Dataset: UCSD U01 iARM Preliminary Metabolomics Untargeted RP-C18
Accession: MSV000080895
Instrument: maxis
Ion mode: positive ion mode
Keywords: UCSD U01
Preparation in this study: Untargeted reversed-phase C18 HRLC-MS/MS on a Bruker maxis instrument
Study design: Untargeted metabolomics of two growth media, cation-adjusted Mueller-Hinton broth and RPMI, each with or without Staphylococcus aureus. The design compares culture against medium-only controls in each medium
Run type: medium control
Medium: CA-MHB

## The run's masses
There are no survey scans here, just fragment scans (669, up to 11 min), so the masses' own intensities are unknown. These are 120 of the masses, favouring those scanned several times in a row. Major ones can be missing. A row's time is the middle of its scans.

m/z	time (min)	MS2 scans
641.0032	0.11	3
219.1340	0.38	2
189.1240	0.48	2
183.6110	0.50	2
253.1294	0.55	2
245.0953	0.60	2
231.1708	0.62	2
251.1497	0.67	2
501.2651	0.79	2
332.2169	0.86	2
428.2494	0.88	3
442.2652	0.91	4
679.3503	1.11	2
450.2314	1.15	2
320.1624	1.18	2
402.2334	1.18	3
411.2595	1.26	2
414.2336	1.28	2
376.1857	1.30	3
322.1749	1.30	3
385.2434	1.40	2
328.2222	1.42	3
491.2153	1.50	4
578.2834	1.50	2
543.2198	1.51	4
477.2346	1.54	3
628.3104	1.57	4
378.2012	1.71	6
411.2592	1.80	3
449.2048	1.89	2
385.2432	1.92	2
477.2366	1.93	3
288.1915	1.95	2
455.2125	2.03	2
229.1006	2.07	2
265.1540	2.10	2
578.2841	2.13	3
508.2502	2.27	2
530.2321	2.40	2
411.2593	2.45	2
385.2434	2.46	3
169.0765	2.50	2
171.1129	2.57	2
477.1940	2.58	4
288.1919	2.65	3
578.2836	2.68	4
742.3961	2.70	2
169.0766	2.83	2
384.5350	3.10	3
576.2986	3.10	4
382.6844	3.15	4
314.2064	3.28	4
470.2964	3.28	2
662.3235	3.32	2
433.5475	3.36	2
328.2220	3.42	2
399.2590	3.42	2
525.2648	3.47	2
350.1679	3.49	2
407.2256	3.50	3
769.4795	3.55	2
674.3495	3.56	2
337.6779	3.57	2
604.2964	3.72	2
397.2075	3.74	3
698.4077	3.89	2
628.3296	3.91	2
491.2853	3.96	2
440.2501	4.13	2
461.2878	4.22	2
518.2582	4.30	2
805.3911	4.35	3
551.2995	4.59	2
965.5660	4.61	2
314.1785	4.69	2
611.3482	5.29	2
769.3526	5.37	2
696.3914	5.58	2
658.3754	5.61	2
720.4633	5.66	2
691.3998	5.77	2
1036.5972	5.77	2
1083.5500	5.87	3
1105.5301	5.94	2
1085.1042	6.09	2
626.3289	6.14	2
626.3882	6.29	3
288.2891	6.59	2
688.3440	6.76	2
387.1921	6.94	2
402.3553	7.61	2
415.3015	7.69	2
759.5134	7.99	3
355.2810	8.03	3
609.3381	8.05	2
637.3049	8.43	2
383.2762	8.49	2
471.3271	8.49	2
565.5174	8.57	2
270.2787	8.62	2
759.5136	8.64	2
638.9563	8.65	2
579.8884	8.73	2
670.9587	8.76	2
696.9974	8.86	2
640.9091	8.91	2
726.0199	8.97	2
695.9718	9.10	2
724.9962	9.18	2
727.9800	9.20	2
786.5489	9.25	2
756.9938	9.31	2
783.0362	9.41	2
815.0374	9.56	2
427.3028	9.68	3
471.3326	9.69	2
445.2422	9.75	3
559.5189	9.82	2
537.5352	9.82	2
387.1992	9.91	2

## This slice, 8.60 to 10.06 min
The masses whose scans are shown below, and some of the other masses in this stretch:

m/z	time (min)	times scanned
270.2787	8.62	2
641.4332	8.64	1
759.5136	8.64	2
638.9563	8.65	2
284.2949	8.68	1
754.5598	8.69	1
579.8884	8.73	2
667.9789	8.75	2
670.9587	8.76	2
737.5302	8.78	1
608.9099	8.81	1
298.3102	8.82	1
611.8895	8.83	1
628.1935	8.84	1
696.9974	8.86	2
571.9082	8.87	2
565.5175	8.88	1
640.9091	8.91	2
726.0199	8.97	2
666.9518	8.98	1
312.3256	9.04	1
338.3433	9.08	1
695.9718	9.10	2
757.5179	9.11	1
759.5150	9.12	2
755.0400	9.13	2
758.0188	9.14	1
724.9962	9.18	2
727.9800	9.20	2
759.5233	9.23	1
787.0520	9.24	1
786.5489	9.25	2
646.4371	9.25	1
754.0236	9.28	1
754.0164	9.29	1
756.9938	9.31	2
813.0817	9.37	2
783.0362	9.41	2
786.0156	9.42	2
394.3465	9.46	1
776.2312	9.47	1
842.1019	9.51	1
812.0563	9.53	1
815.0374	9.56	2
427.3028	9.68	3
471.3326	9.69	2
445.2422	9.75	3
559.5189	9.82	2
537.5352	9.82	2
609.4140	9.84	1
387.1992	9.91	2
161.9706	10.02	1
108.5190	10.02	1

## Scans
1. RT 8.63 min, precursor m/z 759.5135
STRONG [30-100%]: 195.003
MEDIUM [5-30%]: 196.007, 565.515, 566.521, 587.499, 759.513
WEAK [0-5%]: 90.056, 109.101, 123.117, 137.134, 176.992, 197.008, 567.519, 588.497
C39H77NaO10P+; most likely C39H77O10P as [M+Na]+. No structure assigned. Likely class: Glycerophospholipids.
Peak assignments: 759.513 = C39H77NaO10P+ precursor; 195.003 = C3H9NaO6P+

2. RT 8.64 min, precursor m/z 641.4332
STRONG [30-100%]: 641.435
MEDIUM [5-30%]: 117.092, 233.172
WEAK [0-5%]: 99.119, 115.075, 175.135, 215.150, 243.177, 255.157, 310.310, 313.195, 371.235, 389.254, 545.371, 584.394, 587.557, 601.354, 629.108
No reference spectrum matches. Formula: undetermined. Small ions: 99.119 C7H15+.

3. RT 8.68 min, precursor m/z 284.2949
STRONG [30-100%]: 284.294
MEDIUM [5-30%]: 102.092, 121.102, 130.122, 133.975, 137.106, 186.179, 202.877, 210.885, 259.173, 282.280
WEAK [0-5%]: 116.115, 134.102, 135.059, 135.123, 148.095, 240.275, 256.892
Tentative composition C18H38NO+.

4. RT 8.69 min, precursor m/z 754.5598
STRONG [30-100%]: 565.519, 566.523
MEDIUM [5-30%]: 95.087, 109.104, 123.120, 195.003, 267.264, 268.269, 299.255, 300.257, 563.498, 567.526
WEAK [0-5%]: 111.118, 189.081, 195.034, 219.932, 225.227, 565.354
Elutes with scan 1, and the two masses fit one molecule, C39H77O10P, as [M+Na]+ there and [M+NH4]+ here. That would make the ion C39H81NO10P+.
Peak assignments: 111.118 = C8H15+; 95.087 = C7H11+

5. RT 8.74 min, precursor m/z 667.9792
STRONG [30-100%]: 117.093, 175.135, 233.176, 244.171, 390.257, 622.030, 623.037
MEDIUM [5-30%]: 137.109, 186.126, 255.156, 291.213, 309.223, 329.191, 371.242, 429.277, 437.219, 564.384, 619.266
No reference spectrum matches. Formula: undetermined. Small ions: 137.109 C8H13N2+, 117.093 C6H13O2+.

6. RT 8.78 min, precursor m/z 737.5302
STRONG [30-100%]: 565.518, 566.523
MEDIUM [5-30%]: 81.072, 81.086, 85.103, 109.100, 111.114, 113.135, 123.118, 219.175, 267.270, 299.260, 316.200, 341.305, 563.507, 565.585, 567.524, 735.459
C39H78O10P+; most likely C39H77O10P as [M+H]+. No structure assigned. Likely class: Glycerophospholipids.
Peak assignments: 563.507 = C36H67O4+; 341.305 = C21H41O3+; 299.260 = C18H35O3+; 267.270 = C18H35O+; 219.175 = C15H23O+; 123.118 = C9H15+; 109.100 = C8H13+; 85.103 = C6H13+; 81.072 = C6H9+

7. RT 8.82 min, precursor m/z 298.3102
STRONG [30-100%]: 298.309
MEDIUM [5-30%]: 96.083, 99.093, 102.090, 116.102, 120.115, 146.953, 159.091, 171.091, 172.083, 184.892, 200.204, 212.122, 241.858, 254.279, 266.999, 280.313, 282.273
Tentative composition C19H40NO+. This scan alone may not settle the call.

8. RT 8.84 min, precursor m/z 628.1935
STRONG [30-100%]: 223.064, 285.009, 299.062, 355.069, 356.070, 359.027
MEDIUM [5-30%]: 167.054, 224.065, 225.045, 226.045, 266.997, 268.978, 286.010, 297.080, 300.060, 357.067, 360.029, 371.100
Likely siloxane background ion.

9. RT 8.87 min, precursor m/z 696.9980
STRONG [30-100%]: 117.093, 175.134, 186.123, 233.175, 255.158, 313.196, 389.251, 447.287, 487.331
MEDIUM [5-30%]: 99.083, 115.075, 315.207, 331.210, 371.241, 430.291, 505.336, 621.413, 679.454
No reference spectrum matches. Formula: undetermined. Small ions: 117.093 C6H13O2+, 99.083 C6H11O+.

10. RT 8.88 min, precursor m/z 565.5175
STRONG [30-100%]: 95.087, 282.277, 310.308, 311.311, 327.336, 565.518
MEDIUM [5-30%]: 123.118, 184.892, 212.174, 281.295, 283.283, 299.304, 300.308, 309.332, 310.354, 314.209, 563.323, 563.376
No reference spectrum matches. Formula: undetermined. Small ions: 123.118 C9H15+, 95.087 C7H11+.

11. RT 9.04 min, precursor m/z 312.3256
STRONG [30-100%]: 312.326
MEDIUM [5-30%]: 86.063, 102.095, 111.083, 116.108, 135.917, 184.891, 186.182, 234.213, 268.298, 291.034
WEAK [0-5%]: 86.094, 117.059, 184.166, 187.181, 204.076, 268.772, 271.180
Tentative composition C20H42NO+. This scan alone may not settle the call.

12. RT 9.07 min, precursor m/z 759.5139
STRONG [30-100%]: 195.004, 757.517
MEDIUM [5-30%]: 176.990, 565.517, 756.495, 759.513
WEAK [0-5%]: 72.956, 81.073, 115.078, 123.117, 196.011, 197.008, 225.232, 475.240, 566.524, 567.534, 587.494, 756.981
Tentative composition C39H77NaO10P+.
Peak assignments: 759.513 = C39H77NaO10P+ precursor; 475.240 = C21H41NaO8P+

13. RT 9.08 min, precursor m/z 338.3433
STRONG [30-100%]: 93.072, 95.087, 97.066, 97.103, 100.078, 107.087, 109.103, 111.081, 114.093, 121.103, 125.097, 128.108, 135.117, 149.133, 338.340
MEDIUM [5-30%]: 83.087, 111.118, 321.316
A weak lead: FA 22:1 amide, C22H43NO, [M+H]+.
Peak assignments: 338.340 = C22H44NO+ precursor; 321.316 = C22H41O+ (NH3 lost); 149.133 = C11H17+; 135.117 = C10H15+; 128.108 = C7H14NO+; 125.097 = C8H13O+; 121.103 = C9H13+; 114.093 = C6H12NO+; 111.118 = C8H15+; 111.081 = C7H11O+; 109.103 = C8H13+; 107.087 = C8H11+; 97.103 = C7H13+; 97.066 = C6H9O+; 95.087 = C7H11+; 93.072 = C7H9+; 83.087 = C6H11+

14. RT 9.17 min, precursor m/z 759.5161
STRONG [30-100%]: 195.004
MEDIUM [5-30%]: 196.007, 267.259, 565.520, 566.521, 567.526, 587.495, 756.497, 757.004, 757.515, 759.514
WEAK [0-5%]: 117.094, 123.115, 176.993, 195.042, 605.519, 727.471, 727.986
C39H77NaO10P+; most likely C39H77O10P as [M+Na]+. No structure assigned. Likely class: Glycerophospholipids.

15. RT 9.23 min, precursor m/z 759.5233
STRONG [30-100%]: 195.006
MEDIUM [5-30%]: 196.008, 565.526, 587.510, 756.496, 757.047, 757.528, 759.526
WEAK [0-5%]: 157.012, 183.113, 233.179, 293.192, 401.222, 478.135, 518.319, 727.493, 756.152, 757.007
Tentative composition C39H77NaO10P+.
Peak assignments: 759.526 = C39H77NaO10P+ precursor; 565.526 = C36H69O4+

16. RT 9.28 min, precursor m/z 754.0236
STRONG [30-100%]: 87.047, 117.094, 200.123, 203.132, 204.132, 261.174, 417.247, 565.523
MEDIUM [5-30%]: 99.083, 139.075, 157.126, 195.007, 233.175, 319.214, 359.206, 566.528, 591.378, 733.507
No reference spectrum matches. Formula: undetermined. Small ions: 99.083 C6H11O+.

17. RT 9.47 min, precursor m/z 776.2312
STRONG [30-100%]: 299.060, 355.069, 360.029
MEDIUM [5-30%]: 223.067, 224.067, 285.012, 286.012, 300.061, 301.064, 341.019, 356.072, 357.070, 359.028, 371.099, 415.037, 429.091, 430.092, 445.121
Likely siloxane background ion. This scan alone may not settle the call.

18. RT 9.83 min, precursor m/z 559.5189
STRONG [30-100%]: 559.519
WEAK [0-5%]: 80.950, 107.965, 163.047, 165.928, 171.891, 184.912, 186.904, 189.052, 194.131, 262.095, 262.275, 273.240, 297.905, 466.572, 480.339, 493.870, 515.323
Ion formula C34H68N2NaO2+; adduct and structure open. This ion alone may not settle the call.

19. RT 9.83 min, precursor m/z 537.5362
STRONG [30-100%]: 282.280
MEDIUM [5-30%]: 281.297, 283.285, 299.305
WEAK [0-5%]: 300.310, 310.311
[M+H]+ of C34H68N2O2; a weak lead is N-[2-(hexadecanoylamino)ethyl]hexadecanamide, CCCCCCCCCCCCCCCC(=O)NCCNC(=O)CCCCCCCCCCCCCCC or something close to it. Likely class: Fatty Acyls.
Peak assignments: 299.305 = C18H39N2O+; 282.280 = C18H36NO+; 281.297 = C18H37N2+

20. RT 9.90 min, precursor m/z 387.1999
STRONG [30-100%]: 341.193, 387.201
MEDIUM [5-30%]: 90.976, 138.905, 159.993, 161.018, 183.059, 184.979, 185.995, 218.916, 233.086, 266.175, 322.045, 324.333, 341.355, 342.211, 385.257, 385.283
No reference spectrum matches. Formula: undetermined. Mass differences fit CH2O2 to 341.193.

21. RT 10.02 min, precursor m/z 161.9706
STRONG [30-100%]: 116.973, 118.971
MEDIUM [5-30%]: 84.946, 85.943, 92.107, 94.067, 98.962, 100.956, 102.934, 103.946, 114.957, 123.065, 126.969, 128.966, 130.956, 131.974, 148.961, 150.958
Likely inorganic or metal-containing ion. This scan alone may not settle the call.

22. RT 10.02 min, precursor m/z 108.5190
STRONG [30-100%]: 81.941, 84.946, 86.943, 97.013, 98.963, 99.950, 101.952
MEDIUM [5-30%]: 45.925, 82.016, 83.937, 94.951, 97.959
Likely inorganic or metal-containing ion. This scan alone may not settle the call.

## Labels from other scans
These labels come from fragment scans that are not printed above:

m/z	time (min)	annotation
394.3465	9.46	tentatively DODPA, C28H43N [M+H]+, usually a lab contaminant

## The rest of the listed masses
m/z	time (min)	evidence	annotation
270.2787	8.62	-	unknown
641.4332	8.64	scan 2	unknown
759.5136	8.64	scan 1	probably C39H77O10P [M+Na]+
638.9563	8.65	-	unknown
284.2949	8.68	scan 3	tentatively C18H38NO+
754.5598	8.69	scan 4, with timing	probably [M+NH4]+ of the molecule that gives 759.5136 (C39H77O10P)
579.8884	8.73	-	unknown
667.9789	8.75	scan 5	unknown
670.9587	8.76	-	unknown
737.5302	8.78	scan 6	probably C39H77O10P [M+H]+
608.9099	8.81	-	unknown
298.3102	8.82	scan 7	tentatively C19H40NO+
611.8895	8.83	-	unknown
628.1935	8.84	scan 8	probably a siloxane background ion
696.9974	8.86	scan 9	unknown
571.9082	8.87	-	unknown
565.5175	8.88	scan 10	unknown
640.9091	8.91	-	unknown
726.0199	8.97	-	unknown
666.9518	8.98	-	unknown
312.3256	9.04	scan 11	tentatively C20H42NO+
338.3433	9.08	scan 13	tentatively FA 22:1 amide, C22H43NO [M+H]+, usually a lab contaminant
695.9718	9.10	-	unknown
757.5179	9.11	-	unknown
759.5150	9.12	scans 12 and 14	probably C39H77O10P [M+Na]+
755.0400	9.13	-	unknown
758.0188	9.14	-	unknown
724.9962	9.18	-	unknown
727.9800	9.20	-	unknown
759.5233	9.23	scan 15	tentatively C39H77NaO10P+
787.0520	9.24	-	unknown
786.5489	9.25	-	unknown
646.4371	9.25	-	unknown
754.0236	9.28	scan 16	unknown
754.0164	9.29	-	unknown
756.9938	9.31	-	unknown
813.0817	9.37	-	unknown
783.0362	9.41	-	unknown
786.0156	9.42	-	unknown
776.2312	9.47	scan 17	probably a siloxane background ion
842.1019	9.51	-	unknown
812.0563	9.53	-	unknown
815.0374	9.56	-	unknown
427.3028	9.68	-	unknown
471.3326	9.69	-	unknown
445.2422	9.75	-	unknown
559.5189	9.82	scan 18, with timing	probably [M+Na]+ of the molecule that gives 537.5352 (tentatively N-[2-(hexadecanoylamino)ethyl]hexadecanamide or an isomer), usually a lab contaminant
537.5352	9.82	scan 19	tentatively N-[2-(hexadecanoylamino)ethyl]hexadecanamide or an isomer, C34H68N2O2 [M+H]+, usually a lab contaminant
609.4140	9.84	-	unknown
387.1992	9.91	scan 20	unknown
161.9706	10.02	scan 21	probably an inorganic or metal-containing ion
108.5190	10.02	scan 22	probably an inorganic or metal-containing ion

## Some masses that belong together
- At 8.64 min, 2 masses probably come from one molecule, C39H77O10P: 759.5136 [M+Na]+ and 754.5598 [M+NH4]+.
- At 9.82 min, 2 masses probably come from one molecule, tentatively N-[2-(hexadecanoylamino)ethyl]hexadecanamide or an isomer (C34H68N2O2), usually a lab contaminant: 537.5352 [M+H]+ and 559.5189 [M+Na]+.